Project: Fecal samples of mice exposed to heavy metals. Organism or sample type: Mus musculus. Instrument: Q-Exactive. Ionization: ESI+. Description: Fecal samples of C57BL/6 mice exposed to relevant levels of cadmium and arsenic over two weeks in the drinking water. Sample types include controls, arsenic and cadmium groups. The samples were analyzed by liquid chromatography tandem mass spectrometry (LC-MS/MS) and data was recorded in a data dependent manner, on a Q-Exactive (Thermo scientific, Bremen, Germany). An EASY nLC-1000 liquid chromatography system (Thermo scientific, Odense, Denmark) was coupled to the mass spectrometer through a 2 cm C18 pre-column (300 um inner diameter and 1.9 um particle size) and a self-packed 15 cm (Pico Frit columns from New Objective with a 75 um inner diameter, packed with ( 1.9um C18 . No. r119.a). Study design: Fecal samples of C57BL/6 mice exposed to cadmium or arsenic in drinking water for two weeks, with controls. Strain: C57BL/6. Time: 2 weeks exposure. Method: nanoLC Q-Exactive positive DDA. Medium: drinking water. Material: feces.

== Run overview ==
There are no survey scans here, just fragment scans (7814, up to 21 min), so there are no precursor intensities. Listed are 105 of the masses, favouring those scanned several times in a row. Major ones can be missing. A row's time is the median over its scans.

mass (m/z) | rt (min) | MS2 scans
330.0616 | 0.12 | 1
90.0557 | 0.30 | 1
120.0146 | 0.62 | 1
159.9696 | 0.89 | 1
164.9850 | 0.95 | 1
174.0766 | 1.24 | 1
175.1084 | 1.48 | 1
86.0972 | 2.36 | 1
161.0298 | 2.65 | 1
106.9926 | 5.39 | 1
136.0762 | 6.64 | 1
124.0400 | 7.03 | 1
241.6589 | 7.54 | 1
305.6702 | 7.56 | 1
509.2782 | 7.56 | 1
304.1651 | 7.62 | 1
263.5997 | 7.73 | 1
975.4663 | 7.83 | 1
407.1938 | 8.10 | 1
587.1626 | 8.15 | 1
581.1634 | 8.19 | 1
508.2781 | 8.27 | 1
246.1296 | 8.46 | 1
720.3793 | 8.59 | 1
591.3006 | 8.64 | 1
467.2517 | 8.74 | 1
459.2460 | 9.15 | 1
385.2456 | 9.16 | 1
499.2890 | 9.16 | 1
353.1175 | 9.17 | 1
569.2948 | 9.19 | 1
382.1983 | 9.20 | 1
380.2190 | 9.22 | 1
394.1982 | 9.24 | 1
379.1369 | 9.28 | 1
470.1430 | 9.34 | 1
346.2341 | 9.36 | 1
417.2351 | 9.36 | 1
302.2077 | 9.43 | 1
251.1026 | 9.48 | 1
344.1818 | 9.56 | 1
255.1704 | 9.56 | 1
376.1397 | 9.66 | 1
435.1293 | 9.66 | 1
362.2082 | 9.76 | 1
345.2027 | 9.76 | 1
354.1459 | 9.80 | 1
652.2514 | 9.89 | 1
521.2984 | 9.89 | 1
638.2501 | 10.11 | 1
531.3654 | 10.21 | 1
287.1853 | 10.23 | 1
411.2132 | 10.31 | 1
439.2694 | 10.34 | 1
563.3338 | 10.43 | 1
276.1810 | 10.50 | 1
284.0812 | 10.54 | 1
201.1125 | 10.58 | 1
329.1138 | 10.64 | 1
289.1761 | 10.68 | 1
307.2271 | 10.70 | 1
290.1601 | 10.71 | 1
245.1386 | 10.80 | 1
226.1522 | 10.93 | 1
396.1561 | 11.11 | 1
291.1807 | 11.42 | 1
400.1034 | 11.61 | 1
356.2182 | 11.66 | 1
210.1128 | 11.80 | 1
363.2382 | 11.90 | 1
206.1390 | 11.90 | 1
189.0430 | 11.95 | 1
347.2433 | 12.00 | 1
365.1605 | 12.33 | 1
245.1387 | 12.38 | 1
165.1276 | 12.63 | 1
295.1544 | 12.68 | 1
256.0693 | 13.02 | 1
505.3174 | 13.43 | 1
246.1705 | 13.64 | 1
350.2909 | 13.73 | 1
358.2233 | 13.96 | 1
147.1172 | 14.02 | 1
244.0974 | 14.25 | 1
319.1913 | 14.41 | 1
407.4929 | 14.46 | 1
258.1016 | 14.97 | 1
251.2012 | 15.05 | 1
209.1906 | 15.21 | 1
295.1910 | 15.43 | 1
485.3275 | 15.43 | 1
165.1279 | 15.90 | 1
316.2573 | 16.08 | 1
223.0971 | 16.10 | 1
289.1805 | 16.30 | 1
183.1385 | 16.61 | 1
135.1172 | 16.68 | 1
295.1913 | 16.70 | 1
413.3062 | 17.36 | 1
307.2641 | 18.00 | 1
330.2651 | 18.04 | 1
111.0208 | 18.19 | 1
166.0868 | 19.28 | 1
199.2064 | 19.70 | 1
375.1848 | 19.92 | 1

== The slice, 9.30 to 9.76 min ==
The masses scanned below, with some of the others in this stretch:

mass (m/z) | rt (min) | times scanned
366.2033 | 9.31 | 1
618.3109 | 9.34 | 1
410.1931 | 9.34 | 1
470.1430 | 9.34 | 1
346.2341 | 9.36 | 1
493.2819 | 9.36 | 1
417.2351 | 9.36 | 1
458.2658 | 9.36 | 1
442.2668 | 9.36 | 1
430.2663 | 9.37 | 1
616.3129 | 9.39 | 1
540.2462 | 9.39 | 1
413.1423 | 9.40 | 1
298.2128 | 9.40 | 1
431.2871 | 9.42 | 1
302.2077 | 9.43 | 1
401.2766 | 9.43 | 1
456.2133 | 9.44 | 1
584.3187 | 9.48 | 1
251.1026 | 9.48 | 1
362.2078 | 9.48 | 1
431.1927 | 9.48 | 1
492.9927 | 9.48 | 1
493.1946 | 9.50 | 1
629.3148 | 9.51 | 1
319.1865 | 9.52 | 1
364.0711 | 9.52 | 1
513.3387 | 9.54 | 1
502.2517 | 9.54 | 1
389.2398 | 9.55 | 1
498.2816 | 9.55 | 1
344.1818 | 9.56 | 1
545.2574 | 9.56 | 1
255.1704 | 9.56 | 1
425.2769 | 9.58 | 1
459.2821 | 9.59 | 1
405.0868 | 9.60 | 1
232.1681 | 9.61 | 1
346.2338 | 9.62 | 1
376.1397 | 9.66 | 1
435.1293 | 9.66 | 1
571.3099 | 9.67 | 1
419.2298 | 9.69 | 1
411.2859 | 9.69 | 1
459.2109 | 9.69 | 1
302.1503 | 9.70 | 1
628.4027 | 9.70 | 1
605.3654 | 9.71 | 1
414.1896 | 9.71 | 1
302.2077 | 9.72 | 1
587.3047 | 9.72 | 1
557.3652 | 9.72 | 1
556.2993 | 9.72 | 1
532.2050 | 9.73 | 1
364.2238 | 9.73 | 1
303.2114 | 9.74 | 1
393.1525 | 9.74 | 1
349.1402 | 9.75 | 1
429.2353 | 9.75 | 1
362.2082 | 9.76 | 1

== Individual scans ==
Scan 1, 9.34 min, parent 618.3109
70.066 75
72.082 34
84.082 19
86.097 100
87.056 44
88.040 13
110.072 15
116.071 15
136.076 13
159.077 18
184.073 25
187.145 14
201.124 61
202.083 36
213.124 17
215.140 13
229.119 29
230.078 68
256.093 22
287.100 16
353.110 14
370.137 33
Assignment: Ion formula probably C25H44N7O11+. The call may need more than this one scan.
Annotated peaks:
256.093 C10H14N3O5+
230.078 C8H12N3O5+
229.119 C10H17N2O4+
215.140 C10H19N2O3+
213.124 C10H17N2O3+
202.083 C7H12N3O4+
201.124 C9H17N2O3+
187.145 C9H19N2O2+
159.077 C6H11N2O3+
136.076 C8H10NO+
116.071 C5H10NO2+
110.072 C5H8N3+
88.040 C3H6NO2+
87.056 C3H7N2O+
86.097 C5H12N+
84.082 C5H10N+
72.082 C4H10N+
70.066 C4H8N+

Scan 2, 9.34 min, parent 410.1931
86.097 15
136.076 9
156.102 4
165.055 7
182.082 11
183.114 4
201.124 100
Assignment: [M+H]+ of C19H27N3O7; a weak lead is Asp-Ile-Tyr, CCC(C)C(NC(=O)C(N)CC(=O)O)C(=O)NC(Cc1ccc(O)cc1)C(=O)O or something close to it. Likely class: Polypeptides.
Ranked candidates for C19H27N3O7 [M+H]+:
Asp-Ile-Tyr, CCC(C)C(NC(=O)C(N)CC(=O)O)C(=O)NC(Cc1ccc(O)cc1)C(=O)O, p=0.32
Asp-Leu-Tyr, CC(C)CC(NC(=O)C(N)CC(=O)O)C(=O)NC(Cc1ccc(O)cc1)C(=O)O, p=0.08
something else, p=0.60
Annotated peaks:
201.124 C9H17N2O3+
183.114 C9H15N2O2+
182.082 C9H12NO3+
165.055 C9H9O3+
156.102 C8H14NO2+
136.076 C8H10NO+
86.097 C5H12N+

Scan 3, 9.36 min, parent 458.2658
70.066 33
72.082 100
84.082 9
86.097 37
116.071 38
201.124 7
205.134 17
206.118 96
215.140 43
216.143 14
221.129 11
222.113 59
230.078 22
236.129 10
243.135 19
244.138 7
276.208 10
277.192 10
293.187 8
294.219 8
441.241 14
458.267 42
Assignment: Likely formula C25H35N3O5 ([M+H]+, ion C25H36N3O5+).
Annotated peaks:
458.267 precursor
441.241 C25H33N2O5+ loss of NH3
294.219 C16H28N3O2+ loss of C9H8O3
293.187 C16H25N2O3+ loss of C9H11NO2
277.192 C16H25N2O2+ loss of C9H11NO3
276.208 C16H26N3O+ loss of C9H10O4
243.135 C11H19N2O4+
236.129 C13H18NO3+
230.078 C8H12N3O5+
222.113 C12H16NO3+
221.129 C12H17N2O2+
215.140 C10H19N2O3+
206.118 C12H16NO2+
205.134 C12H17N2O+
201.124 C9H17N2O3+
116.071 C5H10NO2+
86.097 C5H12N+
84.082 C5H10N+
72.082 C4H10N+
70.066 C4H8N+

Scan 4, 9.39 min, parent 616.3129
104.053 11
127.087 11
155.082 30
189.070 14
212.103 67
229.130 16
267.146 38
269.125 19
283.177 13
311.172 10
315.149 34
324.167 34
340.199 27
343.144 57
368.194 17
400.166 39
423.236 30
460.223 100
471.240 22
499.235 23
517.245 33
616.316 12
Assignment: No confident match or formula.

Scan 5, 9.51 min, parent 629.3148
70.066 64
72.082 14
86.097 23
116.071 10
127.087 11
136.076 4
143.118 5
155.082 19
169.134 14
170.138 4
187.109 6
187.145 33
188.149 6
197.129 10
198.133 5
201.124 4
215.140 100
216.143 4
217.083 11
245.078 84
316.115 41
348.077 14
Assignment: Low-mass fragments fit 116.071 C5H10NO2+, 86.097 C5H12N+, 72.082 C4H10N+, 70.066 C4H8N+.

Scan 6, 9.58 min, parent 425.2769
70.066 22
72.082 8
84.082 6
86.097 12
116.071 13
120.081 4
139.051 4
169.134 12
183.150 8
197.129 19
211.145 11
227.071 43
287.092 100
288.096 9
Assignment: Low-mass fragments fit 116.071 C5H10NO2+, 86.097 C5H12N+, 84.082 C5H10N+, 72.082 C4H10N+, 70.066 C4H8N+.

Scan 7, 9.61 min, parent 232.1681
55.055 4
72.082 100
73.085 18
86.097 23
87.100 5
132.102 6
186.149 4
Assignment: Low-mass fragments fit 86.097 C5H12N+, 72.082 C4H10N+.

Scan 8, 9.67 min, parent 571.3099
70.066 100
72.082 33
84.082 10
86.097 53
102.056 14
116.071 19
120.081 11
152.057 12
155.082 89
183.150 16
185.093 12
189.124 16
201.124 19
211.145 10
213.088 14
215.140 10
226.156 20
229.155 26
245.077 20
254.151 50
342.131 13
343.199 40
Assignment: Likely formula C25H42N6O9 ([M+H]+, ion C25H43N6O9+). Likely class: Polypeptides.
Annotated peaks:
342.131 C14H20N3O7+
254.151 C12H20N3O3+
245.077 C9H13N2O6+
229.155 C11H21N2O3+
226.156 C11H20N3O2+
215.140 C10H19N2O3+
213.088 C9H13N2O4+
211.145 C11H19N2O2+
201.124 C9H17N2O3+
189.124 C8H17N2O3+
185.093 C8H13N2O3+
183.150 C10H19N2O+
155.082 C7H11N2O2+
152.057 C5H6N5O+
120.081 C8H10N+
116.071 C5H10NO2+
102.056 C4H8NO2+
86.097 C5H12N+
84.082 C5H10N+
72.082 C4H10N+
70.066 C4H8N+

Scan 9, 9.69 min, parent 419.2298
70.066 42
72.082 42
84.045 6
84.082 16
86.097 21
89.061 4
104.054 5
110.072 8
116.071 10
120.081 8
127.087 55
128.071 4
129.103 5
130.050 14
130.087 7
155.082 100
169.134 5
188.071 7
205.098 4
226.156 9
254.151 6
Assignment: Likely formula C21H30N4O5 ([M+H]+, ion C21H31N4O5+). Likely class: Polypeptides.
Ranked candidates for C21H30N4O5 [M+H]+:
CC(C)C(NC(=O)C1CCCN1C(=O)CN)C(=O)NC(Cc1ccccc1)C(=O)O (in silico), p=0.16
something else, p=0.84
Annotated peaks:
254.151 C12H20N3O3+ loss of C9H11NO2
226.156 C11H20N3O2+ loss of C10H11NO3
205.098 C11H13N2O2+
188.071 C11H10NO2+
169.134 C9H17N2O+
155.082 C7H11N2O2+
130.087 C6H12NO2+
130.050 C5H8NO3+
129.103 C6H13N2O+
128.071 C6H10NO2+
127.087 C6H11N2O+
120.081 C8H10N+
116.071 C5H10NO2+
110.072 C5H8N3+
86.097 C5H12N+
84.082 C5H10N+
84.045 C4H6NO+
72.082 C4H10N+
70.066 C4H8N+

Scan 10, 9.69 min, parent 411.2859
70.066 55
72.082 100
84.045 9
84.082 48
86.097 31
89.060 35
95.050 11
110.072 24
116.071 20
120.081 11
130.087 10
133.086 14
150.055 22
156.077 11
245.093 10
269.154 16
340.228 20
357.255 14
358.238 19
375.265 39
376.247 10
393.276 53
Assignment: The ion is C22H39N2O5+.
Annotated peaks:
393.276 C22H37N2O4+ loss of H2O
375.265 C22H35N2O3+ loss of 2 H2O
358.238 C22H32NO3+ loss of 2 H2O + NH3
357.255 C22H33N2O2+ loss of 3 H2O
340.228 C22H30NO2+
150.055 C8H8NO2+
130.087 C6H12NO2+
120.081 C8H10N+
116.071 C5H10NO2+
95.050 C6H7O+
86.097 C5H12N+
84.082 C5H10N+
84.045 C4H6NO+
72.082 C4H10N+
70.066 C4H8N+

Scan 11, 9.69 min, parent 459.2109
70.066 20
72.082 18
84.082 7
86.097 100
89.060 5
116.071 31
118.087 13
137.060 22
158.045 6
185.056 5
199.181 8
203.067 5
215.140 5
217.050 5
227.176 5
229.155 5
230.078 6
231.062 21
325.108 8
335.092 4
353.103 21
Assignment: Likely formula C19H30N4O9 ([M+H]+, ion C19H31N4O9+). Likely class: Polypeptides.
Ranked candidates for C19H30N4O9 [M+H]+:
CC(C)CC(NC(=O)C(CC(=O)O)NC(=O)C(N)CC(=O)O)C(=O)N1CCCC1C(=O)O (in silico), p=0.05
CCC(C)C(NC(=O)C(CC(=O)O)NC(=O)C(N)CC(=O)O)C(=O)N1CCCC1C(=O)O (in silico), p=0.05
something else, p=0.90
Annotated peaks:
231.062 C8H11N2O6+
230.078 C8H12N3O5+
229.155 C11H21N2O3+
227.176 C12H23N2O2+
217.050 C12H9O4+
215.140 C10H19N2O3+
203.067 C7H11N2O5+
199.181 C11H23N2O+
185.056 C7H9N2O4+
158.045 C6H8NO4+
137.060 C8H9O2+
118.087 C5H12NO2+
116.071 C5H10NO2+
89.060 C4H9O2+
86.097 C5H12N+
84.082 C5H10N+
72.082 C4H10N+
70.066 C4H8N+

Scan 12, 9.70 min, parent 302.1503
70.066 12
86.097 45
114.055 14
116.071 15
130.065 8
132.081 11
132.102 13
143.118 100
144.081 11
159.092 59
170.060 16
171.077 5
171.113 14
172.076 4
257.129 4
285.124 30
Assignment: The ion is C16H20N3O3+. Likely class: Carboxylic acids and derivatives.
Annotated peaks:
285.124 C16H17N2O3+ loss of NH3
257.129 C15H17N2O2+ loss of CH3NO
172.076 C11H10NO+ loss of C5H10N2O2
171.113 C8H15N2O2+ loss of C8H5NO
171.077 C7H11N2O3+ loss of C9H9N
170.060 C11H8NO+ loss of C5H12N2O2
159.092 C10H11N2+ loss of C6H9NO3
144.081 C10H10N+ loss of C6H10N2O3
143.118 C7H15N2O+ loss of C9H5NO2
132.102 C6H14NO2+ loss of C10H6N2O
132.081 C9H10N+ loss of C7H10N2O3
130.065 C9H8N+ loss of C7H12N2O3
116.071 C5H10NO2+ loss of C11H10N2O
114.055 C5H8NO2+ loss of C11H12N2O
86.097 C5H12N+
70.066 C4H8N+

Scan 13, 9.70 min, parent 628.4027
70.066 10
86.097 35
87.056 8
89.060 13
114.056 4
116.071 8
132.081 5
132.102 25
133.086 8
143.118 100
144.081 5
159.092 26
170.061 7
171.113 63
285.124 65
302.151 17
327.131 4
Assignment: Likely formula C29H53N7O8 ([M+H]+, ion C29H54N7O8+). A better scan would help confirm this.
Annotated peaks:
327.131 C13H19N4O6+
302.151 C16H20N3O3+
285.124 C16H17N2O3+
171.113 C8H15N2O2+
170.061 C11H8NO+
159.092 C10H11N2+
144.081 C10H10N+
143.118 C7H15N2O+
132.102 C6H14NO2+
132.081 C9H10N+
116.071 C5H10NO2+
114.056 C5H8NO2+
87.056 C3H7N2O+
86.097 C5H12N+
70.066 C4H8N+

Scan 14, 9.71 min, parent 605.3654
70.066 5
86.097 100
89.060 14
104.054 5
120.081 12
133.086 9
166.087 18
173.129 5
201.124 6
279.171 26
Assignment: Low-mass fragments fit 120.081 C8H10N+, 89.060 C4H9O2+, 86.097 C5H12N+, 70.066 C4H8N+. Formula candidates: C29H53N2O11+, score 0.22.

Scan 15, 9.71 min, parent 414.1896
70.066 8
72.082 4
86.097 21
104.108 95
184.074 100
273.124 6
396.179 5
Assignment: A weak lead: LPC 8:1;O2, C16H32NO9P, [M+H]+.
Annotated peaks:
396.179 C16H31NO8P+ loss of H2O
184.074 C5H15NO4P+
104.108 C5H14NO+
86.097 C5H12N+
72.082 C4H10N+
70.066 C4H8N+

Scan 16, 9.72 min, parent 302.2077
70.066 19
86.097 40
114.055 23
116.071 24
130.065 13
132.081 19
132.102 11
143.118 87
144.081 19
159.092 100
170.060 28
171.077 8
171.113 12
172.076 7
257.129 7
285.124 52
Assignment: Likely formula C14H27N3O4 ([M+H]+, ion C14H28N3O4+).
Annotated peaks:
171.113 C8H15N2O2+ loss of C6H13NO2
171.077 C7H11N2O3+ loss of C7H17NO
159.092 C10H11N2+
144.081 C10H10N+
143.118 C7H15N2O+ loss of C7H13NO3
132.102 C6H14NO2+ loss of C8H14N2O2
132.081 C9H10N+
130.065 C9H8N+
116.071 C5H10NO2+ loss of C9H18N2O2
114.055 C5H8NO2+ loss of C9H20N2O2
86.097 C5H12N+
70.066 C4H8N+

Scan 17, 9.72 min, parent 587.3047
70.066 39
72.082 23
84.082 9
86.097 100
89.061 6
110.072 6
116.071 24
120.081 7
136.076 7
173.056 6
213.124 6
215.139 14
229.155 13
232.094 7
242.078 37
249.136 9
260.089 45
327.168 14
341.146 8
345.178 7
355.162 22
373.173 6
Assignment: Likely formula C25H42N6O10 ([M+H]+, ion C25H43N6O10+).
Annotated peaks:
373.173 C15H25N4O7+
260.089 C9H14N3O6+
242.078 C9H12N3O5+
232.094 C8H14N3O5+
229.155 C11H21N2O3+
215.139 C10H19N2O3+
213.124 C10H17N2O3+
173.056 C6H9N2O4+
136.076 C8H10NO+
120.081 C8H10N+
116.071 C5H10NO2+
110.072 C5H8N3+
89.061 C4H9O2+
86.097 C5H12N+
84.082 C5H10N+
72.082 C4H10N+
70.066 C4H8N+

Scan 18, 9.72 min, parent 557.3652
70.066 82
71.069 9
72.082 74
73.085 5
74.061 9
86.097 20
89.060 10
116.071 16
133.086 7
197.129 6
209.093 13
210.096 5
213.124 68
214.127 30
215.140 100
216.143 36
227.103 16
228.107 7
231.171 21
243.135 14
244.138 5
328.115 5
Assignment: Low-mass fragments fit 116.071 C5H10NO2+, 89.060 C4H9O2+, 86.097 C5H12N+, 74.061 C3H8NO+, 72.082 C4H10N+, 70.066 C4H8N+.

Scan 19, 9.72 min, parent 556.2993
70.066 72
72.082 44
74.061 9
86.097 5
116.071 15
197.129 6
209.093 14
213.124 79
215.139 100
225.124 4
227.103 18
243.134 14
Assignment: Ion formula probably C25H42N5O9+. This ion alone may not settle the call.
Annotated peaks:
243.134 C11H19N2O4+
227.103 C10H15N2O4+
225.124 C11H17N2O3+
215.139 C10H19N2O3+
213.124 C10H17N2O3+
209.093 C10H13N2O3+
197.129 C10H17N2O2+
116.071 C5H10NO2+
86.097 C5H12N+
74.061 C3H8NO+
72.082 C4H10N+
70.066 C4H8N+

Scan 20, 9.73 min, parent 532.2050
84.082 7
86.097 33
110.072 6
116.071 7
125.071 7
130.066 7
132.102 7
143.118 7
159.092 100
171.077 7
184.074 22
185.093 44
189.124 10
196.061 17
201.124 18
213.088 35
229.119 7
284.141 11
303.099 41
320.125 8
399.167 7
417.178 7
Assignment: Likely formula C24H29N5O9 ([M+H]+, ion C24H30N5O9+).
Ranked candidates for C24H29N5O9 [M+H]+:
NC(CC(=O)O)C(=O)N1CCCC1C(=O)NC(Cc1c[nH]c2ccccc12)C(=O)NC(CC(=O)O)C(=O)O (in silico), p=0.19
something else, p=0.81
Annotated peaks:
417.178 C20H25N4O6+ loss of C4H5NO3
320.125 C15H18N3O5+
303.099 C15H15N2O5+
284.141 C16H18N3O2+
229.119 C10H17N2O4+
213.088 C9H13N2O4+
201.124 C9H17N2O3+
196.061 C9H10NO4+
189.124 C8H17N2O3+
185.093 C8H13N2O3+
171.077 C7H11N2O3+
159.092 C10H11N2+
143.118 C7H15N2O+
132.102 C6H14NO2+
130.066 C9H8N+
125.071 C6H9N2O+
116.071 C5H10NO2+
110.072 C5H8N3+
86.097 C5H12N+
84.082 C5H10N+

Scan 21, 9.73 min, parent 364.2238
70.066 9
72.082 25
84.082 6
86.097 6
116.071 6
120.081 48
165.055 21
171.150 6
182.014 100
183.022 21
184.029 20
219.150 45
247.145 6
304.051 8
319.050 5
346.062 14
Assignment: Likely formula C19H29N3O4 ([M+H]+, ion C19H30N3O4+).

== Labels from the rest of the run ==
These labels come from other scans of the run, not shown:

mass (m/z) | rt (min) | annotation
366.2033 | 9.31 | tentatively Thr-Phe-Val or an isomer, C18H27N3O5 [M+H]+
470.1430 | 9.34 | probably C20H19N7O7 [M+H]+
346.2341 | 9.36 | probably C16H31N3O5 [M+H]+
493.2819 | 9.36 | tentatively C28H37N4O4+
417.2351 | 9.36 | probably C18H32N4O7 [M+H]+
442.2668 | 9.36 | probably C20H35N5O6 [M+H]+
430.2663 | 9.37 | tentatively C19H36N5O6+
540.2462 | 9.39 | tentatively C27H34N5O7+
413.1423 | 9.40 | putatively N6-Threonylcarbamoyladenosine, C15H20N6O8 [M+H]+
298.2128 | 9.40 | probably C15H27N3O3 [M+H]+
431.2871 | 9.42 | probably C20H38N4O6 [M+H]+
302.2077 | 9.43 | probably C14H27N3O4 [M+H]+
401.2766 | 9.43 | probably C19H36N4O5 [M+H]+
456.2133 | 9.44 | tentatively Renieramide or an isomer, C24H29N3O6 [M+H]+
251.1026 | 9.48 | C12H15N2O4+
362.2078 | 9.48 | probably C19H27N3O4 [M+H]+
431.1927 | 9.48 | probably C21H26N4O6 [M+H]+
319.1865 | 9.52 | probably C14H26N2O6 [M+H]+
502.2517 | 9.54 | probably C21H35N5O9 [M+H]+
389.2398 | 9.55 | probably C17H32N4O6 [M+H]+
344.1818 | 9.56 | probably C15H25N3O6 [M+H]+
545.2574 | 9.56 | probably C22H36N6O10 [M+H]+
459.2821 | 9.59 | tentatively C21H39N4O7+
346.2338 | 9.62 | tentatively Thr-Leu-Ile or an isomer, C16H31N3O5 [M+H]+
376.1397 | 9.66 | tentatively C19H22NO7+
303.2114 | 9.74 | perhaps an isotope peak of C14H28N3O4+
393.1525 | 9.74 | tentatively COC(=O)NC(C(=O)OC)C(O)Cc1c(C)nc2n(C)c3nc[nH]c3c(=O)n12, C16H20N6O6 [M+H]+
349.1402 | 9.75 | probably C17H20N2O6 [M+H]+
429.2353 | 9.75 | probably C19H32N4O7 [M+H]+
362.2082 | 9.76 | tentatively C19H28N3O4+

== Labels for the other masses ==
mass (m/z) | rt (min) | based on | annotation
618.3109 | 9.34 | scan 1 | tentatively C25H44N7O11+
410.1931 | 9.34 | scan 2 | tentatively Asp-Ile-Tyr or an isomer, C19H27N3O7 [M+H]+
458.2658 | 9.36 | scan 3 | probably C25H35N3O5 [M+H]+
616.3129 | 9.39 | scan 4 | unassigned
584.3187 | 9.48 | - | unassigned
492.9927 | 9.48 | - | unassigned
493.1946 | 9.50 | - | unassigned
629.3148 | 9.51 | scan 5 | unassigned
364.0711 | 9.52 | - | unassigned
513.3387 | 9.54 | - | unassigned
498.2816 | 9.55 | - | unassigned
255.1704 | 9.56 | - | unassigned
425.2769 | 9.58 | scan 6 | unassigned
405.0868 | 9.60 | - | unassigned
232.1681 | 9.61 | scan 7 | unassigned
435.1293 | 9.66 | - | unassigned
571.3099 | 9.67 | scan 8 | probably C25H42N6O9 [M+H]+
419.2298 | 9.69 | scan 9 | probably C21H30N4O5 [M+H]+
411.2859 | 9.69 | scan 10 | C22H39N2O5+
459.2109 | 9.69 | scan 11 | probably C19H30N4O9 [M+H]+
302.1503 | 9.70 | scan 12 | C16H20N3O3+
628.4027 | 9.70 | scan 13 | probably C29H53N7O8 [M+H]+
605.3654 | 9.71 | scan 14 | unassigned
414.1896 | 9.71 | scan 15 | tentatively LPC 8:1;O2, C16H32NO9P [M+H]+
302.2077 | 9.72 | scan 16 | probably C14H27N3O4 [M+H]+
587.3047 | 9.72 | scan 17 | probably C25H42N6O10 [M+H]+
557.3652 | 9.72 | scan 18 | unassigned
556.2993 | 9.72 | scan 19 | tentatively C25H42N5O9+
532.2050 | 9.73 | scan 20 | probably C24H29N5O9 [M+H]+
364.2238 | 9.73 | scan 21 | probably C19H29N3O4 [M+H]+